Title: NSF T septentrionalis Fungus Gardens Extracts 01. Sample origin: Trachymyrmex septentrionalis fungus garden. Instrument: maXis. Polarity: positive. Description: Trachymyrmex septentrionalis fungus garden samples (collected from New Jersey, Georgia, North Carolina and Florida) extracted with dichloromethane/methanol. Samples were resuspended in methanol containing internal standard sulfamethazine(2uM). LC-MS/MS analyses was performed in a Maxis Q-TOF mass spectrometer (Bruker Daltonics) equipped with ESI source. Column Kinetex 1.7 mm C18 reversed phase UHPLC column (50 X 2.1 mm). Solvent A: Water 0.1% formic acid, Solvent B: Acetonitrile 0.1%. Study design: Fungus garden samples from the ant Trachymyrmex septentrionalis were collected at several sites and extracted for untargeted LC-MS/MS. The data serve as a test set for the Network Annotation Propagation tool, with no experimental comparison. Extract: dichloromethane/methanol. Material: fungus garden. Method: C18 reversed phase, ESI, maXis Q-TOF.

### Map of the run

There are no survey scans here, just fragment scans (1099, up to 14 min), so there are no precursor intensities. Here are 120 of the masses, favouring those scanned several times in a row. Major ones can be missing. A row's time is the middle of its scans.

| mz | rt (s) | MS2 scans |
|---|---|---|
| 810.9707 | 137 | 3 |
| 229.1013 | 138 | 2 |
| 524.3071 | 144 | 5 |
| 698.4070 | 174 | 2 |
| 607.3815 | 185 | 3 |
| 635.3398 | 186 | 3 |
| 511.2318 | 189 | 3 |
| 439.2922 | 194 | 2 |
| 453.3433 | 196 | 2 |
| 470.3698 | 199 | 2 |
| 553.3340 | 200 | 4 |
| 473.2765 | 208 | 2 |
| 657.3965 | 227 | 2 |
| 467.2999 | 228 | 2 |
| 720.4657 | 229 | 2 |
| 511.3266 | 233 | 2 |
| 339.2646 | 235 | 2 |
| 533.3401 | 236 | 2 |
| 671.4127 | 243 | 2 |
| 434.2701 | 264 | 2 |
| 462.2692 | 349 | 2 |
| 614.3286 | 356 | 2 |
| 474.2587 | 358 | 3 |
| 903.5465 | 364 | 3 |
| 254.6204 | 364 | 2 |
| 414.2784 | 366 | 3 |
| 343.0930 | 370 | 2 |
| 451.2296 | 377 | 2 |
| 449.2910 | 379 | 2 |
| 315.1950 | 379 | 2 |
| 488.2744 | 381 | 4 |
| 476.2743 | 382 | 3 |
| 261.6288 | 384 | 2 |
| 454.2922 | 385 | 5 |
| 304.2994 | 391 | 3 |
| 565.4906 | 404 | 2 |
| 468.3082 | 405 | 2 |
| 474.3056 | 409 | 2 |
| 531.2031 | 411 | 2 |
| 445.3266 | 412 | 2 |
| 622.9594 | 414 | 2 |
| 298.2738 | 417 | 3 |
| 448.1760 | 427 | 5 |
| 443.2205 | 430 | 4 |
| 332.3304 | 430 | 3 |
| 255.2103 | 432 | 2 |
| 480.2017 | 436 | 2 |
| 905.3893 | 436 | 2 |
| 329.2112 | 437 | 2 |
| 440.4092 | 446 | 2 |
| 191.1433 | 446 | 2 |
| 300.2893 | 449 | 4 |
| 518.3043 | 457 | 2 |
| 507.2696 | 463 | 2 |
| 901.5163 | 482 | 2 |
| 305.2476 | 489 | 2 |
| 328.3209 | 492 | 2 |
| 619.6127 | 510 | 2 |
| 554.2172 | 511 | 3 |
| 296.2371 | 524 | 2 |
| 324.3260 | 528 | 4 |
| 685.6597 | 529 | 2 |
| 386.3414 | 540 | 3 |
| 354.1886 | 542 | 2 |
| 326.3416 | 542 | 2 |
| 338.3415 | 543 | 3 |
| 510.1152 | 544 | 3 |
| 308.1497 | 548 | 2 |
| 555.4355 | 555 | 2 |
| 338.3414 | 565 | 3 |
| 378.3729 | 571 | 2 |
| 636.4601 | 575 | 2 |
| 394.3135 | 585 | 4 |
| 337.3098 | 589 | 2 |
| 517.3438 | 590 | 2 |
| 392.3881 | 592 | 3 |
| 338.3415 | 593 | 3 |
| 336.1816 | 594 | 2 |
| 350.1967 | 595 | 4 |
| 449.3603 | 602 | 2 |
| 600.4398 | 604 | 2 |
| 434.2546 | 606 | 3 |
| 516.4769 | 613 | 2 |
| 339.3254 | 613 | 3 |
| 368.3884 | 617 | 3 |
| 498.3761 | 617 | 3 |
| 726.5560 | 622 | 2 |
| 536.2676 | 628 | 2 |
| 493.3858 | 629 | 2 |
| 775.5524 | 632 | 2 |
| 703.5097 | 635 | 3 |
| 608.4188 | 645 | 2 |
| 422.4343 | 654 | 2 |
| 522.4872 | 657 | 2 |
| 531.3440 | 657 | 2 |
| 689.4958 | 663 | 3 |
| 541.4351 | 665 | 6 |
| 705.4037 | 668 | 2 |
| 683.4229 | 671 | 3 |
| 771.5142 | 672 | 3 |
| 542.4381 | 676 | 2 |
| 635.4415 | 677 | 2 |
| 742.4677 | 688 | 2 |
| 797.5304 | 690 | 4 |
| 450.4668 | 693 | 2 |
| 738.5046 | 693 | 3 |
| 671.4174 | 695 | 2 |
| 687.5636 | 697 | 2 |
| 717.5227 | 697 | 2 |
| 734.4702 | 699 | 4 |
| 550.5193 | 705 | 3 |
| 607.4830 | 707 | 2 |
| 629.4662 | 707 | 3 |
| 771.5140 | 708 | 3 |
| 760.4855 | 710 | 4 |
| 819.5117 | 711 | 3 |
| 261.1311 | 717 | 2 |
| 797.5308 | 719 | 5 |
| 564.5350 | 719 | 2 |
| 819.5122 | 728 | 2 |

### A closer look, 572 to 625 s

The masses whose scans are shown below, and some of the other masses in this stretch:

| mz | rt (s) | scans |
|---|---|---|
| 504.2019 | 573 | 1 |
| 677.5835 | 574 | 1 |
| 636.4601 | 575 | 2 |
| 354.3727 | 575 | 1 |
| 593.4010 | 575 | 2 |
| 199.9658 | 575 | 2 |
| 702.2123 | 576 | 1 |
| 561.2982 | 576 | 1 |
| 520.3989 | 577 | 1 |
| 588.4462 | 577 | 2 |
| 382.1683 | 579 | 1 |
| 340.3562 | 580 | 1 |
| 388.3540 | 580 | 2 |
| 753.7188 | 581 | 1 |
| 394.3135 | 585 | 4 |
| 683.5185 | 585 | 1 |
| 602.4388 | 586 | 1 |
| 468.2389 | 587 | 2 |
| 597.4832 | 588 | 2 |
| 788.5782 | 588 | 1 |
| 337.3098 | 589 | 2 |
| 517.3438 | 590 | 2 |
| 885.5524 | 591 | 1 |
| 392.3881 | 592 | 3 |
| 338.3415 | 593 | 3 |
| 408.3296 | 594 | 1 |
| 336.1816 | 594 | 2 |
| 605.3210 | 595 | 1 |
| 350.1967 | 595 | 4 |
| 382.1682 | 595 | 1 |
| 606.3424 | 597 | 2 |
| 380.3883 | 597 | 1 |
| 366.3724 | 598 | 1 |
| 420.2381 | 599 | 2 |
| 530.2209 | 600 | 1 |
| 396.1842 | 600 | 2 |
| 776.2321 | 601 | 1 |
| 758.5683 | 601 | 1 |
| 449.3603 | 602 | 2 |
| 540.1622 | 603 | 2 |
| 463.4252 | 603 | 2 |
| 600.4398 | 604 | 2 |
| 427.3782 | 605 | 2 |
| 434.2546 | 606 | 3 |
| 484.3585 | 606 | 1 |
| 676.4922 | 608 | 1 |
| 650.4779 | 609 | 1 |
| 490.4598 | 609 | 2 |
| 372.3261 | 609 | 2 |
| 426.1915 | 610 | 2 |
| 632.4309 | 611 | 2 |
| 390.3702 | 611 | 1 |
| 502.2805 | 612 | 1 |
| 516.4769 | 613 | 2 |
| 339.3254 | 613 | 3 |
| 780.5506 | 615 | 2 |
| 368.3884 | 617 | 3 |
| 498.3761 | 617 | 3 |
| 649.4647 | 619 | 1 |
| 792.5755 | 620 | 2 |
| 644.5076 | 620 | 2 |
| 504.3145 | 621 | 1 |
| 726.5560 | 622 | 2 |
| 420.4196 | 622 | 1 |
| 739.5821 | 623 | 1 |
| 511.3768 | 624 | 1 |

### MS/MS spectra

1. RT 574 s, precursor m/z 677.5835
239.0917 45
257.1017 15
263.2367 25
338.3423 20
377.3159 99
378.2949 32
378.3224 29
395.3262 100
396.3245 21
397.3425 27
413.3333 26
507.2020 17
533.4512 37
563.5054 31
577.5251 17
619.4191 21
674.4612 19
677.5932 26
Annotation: [M+H]+ of C41H76N2O5; a weak lead is CCCCCC=CCC=CCCCCCCCCCC(=O)OC(CCCCCCCC)CCCCCCC(=O)NC(CCCN)C(=O)O or something close to it. A better scan would help confirm this. Confidence 0.51.
Ranked candidates for C41H76N2O5 [M+H]+: CCCCCC=CCC=CCCCCCCCCCC(=O)OC(CCCCCCCC)CCCCCCC(=O)NC(CCCN)C(=O)O, p=0.22 | CCCCCC=CCC=CCCCCCCCCCC(=O)OC(CCCCCCC)CCCCCCCC(=O)NC(CCCN)C(=O)O (in silico), p=0.03 | none of these, p=0.75

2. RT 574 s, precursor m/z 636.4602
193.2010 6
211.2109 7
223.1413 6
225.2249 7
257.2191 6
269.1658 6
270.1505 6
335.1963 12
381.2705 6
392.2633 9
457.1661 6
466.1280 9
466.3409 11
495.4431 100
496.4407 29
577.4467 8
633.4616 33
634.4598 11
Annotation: PE 28:0, C33H66NO8P, [M+H]+; phosphatidylethanolamine by its class-specific fragments.

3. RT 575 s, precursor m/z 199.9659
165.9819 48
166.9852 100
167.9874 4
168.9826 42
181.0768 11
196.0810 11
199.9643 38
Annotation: Ion formula probably C7H6NS3+. A better scan would help confirm this.

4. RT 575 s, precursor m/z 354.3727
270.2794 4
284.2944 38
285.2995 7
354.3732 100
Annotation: Fragment formulas: 284.2944 C18H38NO+, 270.2794 C17H36NO+. Likely formula C23H47NO ([M+H]+, ion C23H48NO+). Confidence 0.98.

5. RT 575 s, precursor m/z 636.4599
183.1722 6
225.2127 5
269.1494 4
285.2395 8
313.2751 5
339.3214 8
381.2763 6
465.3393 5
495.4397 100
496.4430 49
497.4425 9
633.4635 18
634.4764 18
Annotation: Fragments: 495.4397 C31H59O4+, 381.2763 C19H42O5P+. [M+H]+ of PE 28:0, C33H66NO8P (rule-based lipid annotation).

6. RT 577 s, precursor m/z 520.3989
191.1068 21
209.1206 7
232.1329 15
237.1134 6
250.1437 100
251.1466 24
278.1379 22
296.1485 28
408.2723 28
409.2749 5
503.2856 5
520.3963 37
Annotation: Ion formula probably C31H54NO5+. A better scan would help confirm this. Confidence 0.76.

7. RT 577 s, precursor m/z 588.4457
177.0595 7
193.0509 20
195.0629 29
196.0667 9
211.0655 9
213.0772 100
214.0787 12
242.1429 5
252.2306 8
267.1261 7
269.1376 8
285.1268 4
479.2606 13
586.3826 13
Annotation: Ion formula probably C32H62NO8+. Another ion of the same compound would help confirm this. Confidence 0.59.

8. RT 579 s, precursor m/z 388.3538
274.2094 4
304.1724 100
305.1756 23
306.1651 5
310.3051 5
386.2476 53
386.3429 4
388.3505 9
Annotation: Composition C24H47NNaO+; not identified further. Another ion of the same compound would help confirm this. Some main peaks are unassigned, so the spectrum may be mixed.

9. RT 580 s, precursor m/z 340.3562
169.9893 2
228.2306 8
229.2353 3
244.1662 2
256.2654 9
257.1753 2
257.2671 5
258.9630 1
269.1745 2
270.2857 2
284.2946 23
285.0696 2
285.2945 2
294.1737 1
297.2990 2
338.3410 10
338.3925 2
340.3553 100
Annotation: Losses from the precursor: C4H8 to 284.2946. Ion formula probably C22H46NO+. A better scan would help confirm this.

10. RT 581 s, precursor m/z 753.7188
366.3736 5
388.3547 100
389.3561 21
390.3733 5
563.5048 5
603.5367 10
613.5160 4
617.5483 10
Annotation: Ion formula probably C48H94N2NaO2+. Another ion of the same compound would help confirm this. Confidence 0.77.

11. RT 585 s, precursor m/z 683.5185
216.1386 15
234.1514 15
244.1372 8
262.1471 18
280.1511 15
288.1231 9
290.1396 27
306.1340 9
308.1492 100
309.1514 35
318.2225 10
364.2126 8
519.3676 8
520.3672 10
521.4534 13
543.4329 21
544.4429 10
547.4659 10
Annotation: Ion formula probably C38H71N2O8+. Another ion of the same compound would help confirm this. Confidence 0.75.

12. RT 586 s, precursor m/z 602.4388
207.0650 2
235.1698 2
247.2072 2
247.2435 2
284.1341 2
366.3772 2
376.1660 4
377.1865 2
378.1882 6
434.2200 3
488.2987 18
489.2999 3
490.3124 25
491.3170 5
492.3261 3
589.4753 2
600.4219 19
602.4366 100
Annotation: Ion formula probably C34H61NNaO6+. A better scan would help confirm this. Confidence 0.80.

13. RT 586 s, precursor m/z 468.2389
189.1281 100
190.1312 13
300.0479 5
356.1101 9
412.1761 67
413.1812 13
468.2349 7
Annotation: Losses from the precursor: C4H8 to 412.1761. Ion formula probably C27H34NO6+. A better scan would help confirm this. Confidence 0.65.

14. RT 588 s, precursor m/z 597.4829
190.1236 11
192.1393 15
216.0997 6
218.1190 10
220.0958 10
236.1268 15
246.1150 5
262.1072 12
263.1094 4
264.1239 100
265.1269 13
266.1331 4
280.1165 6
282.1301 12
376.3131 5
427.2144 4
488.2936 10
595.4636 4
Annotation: Ion formula probably C34H65N2O6+. Another ion of the same compound would help confirm this. Confidence 0.71.

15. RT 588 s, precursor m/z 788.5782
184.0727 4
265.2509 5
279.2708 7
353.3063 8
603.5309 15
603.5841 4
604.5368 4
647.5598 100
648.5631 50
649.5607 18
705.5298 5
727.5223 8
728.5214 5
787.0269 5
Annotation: Losses from the precursor: C2H8NO4P to 647.5598. Peaks explained: 728.5214 C40H75NO8P+, 647.5598 C41H75O5+, 603.5841 C37H80O3P+, 353.3063 C22H41O3+. Ion formula probably C43H83NO9P+. Confidence 0.88.

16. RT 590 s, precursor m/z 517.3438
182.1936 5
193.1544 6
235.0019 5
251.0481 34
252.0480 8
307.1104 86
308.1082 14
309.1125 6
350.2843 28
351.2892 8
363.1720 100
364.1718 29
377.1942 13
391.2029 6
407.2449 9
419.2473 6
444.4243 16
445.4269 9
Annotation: Fragment formulas: 391.2029 C22H32O4P+, 363.1720 C20H28O4P+, 307.1104 C16H20O4P+. Likely formula C31H49O4P ([M+H]+, ion C31H50O4P+). Confidence 0.87. Class: Organic phosphoric acids and derivatives.
Ranked candidates for C31H49O4P [M+H]+: CC(C)OP(=O)(Oc1ccc(C(C)(C)C)cc1C(C)(C)C)Oc1ccc(C(C)(C)C)cc1C(C)(C)C (in silico), p=0.14 | CCCOP(=O)(Oc1ccc(C(C)(C)C)cc1C(C)(C)C)Oc1ccc(C(C)(C)C)cc1C(C)(C)C (in silico), p=0.06 | none of these, p=0.80

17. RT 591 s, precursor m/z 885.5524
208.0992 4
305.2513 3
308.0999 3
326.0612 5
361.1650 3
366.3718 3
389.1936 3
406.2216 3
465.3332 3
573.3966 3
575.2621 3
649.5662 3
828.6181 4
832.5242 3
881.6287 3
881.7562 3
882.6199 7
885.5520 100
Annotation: Ion formula probably C55H73N4O6+. A better scan would help confirm this. Confidence 0.72.
Ranked candidates for C55H72N4O6 [M+H]+: CC=C1c2cc3[nH]c4c(c3C)C(=O)C(C(=O)OC)=c4c3nc(cc4[nH]c(cc(n2)C1C)c(=C(C)O)c4C)C(C)C3CCC(=O)OCC=C(C)CCCC(C)CCCC(C)CCC=C(C)C, p=0.06 | Pheophytin-b, C=Cc1c(C)c2cc3nc(c4c5[nH]c(cc6nc(cc1[nH]2)C(C=O)=C6CC)c(C)c5C(=O)C4C(=O)OC)C(CCC(=O)OCC=C(C)CCCC(C)CCCC(C)CCCC(C)C)C3C, p=0.04 | CC=C1c2cc3[nH]c4c(c5nc(cc6[nH]c(cc(n2)C1C)c(C(C)=O)c6C)C(C)C5CCC(=O)OCC=C(C)CCCC(C)CCCC(C)CCC=C(C)C)C(C(=O)OC)=C(O)c4c3C, p=0.03 | C=CC1=C(CO)c2cc3[nH]c(cc4nc(c5c6[nH]c(cc1n2)c(C)c6C(O)=C5C(=O)OC)C(CCC(=O)OCC=C(C)CCCC(C)CCCC(C)CCCC(C)C)C4C)c(C)c3C=C, p=0.03 | none of these, p=0.84

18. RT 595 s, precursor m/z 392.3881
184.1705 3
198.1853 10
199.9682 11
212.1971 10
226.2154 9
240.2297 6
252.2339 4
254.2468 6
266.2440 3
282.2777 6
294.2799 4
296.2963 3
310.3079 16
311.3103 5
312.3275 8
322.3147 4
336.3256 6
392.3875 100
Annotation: Losses from the precursor: C4H8 to 336.3256. Ion formula probably C26H50NO+. A better scan would help confirm this.

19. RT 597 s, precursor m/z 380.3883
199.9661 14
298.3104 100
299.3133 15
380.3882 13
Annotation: Likely formula C25H49NO ([M+H]+, ion C25H50NO+). Confidence 0.74.

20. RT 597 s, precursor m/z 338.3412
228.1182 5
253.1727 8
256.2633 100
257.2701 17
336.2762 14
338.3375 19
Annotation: Composition C22H44NO+; not identified further. Confidence 0.96.
Ranked candidates for C22H43NO [M+H]+: N-cyclohexylhexadecanamide, CCCCCCCCCCCCCCCC(=O)NC1CCCCC1, p=0.18 | none of these, p=0.82

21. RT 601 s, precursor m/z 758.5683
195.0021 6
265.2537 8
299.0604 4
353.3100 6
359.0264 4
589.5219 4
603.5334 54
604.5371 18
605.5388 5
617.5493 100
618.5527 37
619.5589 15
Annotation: Fragments: 617.5493 C40H73O4+, 603.5334 C39H71O4+. Lipid: PE 37:2 (C42H80NO8P, [M+H]+). Only the total of carbons and double bonds is known.

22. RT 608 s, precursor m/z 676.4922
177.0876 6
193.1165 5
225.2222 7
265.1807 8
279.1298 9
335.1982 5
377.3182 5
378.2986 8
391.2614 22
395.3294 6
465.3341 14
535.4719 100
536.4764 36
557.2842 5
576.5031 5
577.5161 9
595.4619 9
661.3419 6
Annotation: Assigned ions: 535.4719 C34H63O4+, 391.2614 C20H40O5P+. Fragments are those of a phosphatidylethanolamine. Mass fits PE 31:1, C36H70NO8P, as [M+H]+.

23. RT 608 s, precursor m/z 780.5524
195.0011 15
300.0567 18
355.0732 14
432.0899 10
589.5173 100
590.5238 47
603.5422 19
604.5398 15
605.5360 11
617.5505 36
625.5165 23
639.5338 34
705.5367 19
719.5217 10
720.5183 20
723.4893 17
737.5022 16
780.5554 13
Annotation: Fragment formulas: 617.5505 C40H73O4+, 590.5238 C34H73NO4P+, 589.5173 C38H69O4+. PE 39:5, C44H78NO8P, [M+H]+; phosphatidylethanolamine by its class-specific fragments.

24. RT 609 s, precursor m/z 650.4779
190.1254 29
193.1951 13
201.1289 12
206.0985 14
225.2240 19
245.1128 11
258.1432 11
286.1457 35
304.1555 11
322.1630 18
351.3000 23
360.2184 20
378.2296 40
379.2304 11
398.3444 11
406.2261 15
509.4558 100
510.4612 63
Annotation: Peaks explained: 509.4558 C32H61O4+, 304.1555 C17H22NO4+, 193.1951 C14H25+. [M+H]+ of PE 29:0, C34H68NO8P (rule-based lipid annotation).

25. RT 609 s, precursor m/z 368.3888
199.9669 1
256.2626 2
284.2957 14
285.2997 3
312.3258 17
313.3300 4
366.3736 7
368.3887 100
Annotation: Peaks explained: 312.3258 C20H42NO+, 284.2957 C18H38NO+, 256.2626 C16H34NO+. Likely formula C24H49NO ([M+H]+, ion C24H50NO+). Confidence 0.98.

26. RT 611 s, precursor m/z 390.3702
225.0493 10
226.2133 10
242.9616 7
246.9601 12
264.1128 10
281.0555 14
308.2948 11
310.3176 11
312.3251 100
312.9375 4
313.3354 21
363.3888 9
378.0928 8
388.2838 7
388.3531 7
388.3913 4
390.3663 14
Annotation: Likely formula C24H49NO ([M+Na]+, ion C24H49NNaO+). Another ion of the same compound would help confirm this. Confidence 0.91.

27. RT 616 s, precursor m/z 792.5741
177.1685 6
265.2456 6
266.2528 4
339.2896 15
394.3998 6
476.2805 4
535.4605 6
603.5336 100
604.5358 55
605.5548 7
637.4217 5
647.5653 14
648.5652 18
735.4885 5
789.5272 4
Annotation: Fragment formulas: 603.5336 C39H71O4+, 339.2896 C21H39O3+. PG 36:2, C42H79O10P, [M+NH4]+; phosphatidylglycerol (or its isomer BMP) by its class-specific fragments.

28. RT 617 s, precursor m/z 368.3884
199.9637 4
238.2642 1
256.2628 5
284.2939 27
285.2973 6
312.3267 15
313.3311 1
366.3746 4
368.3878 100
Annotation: Assigned product ions: 312.3267 C20H42NO+, 284.2939 C18H38NO+, 256.2628 C16H34NO+. Likely formula C24H49NO ([M+H]+, ion C24H50NO+). Confidence 0.91.
Ranked candidates for C24H49NO [M+H]+: N-hexyloctadecanamide, CCCCCCCCCCCCCCCCCC(=O)NCCCCCC, p=0.07 | none of these, p=0.93

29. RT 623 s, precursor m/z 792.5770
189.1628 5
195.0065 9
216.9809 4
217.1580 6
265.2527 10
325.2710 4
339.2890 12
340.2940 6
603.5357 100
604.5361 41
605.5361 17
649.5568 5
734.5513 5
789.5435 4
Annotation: phosphatidylglycerol (or its isomer BMP); PG 36:2; C42H79O10P; [M+NH4]+. Sum composition; the individual chains are not resolved.

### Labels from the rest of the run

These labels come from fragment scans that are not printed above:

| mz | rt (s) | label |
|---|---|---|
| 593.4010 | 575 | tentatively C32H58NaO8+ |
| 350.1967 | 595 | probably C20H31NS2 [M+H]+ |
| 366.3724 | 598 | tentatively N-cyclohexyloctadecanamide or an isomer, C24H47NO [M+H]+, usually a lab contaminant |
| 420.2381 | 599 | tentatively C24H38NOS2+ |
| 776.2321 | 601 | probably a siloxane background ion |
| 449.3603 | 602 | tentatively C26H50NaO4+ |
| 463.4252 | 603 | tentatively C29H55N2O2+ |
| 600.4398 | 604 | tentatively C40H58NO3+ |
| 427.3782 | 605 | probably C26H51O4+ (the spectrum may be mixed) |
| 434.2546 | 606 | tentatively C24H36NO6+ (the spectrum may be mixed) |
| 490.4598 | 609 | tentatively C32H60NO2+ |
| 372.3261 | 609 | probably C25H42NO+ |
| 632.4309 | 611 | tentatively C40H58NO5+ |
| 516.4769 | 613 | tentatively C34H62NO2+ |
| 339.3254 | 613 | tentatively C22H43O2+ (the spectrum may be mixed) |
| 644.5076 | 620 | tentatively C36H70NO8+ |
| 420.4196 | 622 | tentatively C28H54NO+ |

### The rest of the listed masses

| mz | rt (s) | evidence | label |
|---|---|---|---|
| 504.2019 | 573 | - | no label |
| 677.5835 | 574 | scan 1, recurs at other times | tentatively CCCCCC=CCC=CCCCCCCCCCC(=O)OC(CCCCCCCC)CCCCCCC(=O)NC(CCCN)C(=O)O or an isomer, C41H76N2O5 [M+H]+ (perhaps background, or a peak's tail) |
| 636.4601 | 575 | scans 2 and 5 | PE 28:0, C33H66NO8P [M+H]+ |
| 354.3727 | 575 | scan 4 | probably C23H47NO [M+H]+ |
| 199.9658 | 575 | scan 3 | tentatively C7H6NS3+ |
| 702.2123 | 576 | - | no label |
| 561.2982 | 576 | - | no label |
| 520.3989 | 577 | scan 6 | tentatively C31H54NO5+ |
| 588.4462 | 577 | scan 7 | tentatively C32H62NO8+ |
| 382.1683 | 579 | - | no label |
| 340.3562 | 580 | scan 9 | tentatively C22H46NO+ |
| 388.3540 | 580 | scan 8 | probably C24H47NNaO+ (the spectrum may be mixed) |
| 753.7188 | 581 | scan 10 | tentatively C48H94N2NaO2+ |
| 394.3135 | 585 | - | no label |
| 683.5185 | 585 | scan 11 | tentatively C38H71N2O8+ |
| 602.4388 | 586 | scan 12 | tentatively C34H61NNaO6+ |
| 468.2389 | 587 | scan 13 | tentatively C27H34NO6+ |
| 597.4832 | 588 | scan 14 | tentatively C34H65N2O6+ |
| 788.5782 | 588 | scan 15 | tentatively C43H83NO9P+ |
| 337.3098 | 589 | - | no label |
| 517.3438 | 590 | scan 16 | probably C31H49O4P [M+H]+ |
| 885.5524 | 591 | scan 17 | tentatively C55H73N4O6+ |
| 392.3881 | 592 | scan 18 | tentatively C26H50NO+ |
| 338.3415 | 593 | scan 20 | C22H44NO+ |
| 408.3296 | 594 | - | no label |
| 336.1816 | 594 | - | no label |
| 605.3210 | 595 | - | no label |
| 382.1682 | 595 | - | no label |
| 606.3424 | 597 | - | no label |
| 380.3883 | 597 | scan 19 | probably C25H49NO [M+H]+ |
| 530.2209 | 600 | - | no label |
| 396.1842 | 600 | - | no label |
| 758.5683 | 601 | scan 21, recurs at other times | PE 37:2, C42H80NO8P [M+H]+ (perhaps background, or a peak's tail) |
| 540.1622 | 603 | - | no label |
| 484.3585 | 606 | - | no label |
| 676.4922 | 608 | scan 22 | PE 31:1, C36H70NO8P [M+H]+ |
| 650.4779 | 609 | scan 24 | PE 29:0, C34H68NO8P [M+H]+ |
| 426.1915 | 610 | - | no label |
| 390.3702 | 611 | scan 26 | probably C24H49NO [M+Na]+ |
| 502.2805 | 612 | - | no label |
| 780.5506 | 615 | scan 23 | PE 39:5, C44H78NO8P [M+H]+ |
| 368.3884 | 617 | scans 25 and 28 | probably C24H49NO [M+H]+ |
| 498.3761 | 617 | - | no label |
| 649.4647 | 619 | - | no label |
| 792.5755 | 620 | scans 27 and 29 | PG 36:2 or its isomer BMP, C42H79O10P [M+NH4]+ |
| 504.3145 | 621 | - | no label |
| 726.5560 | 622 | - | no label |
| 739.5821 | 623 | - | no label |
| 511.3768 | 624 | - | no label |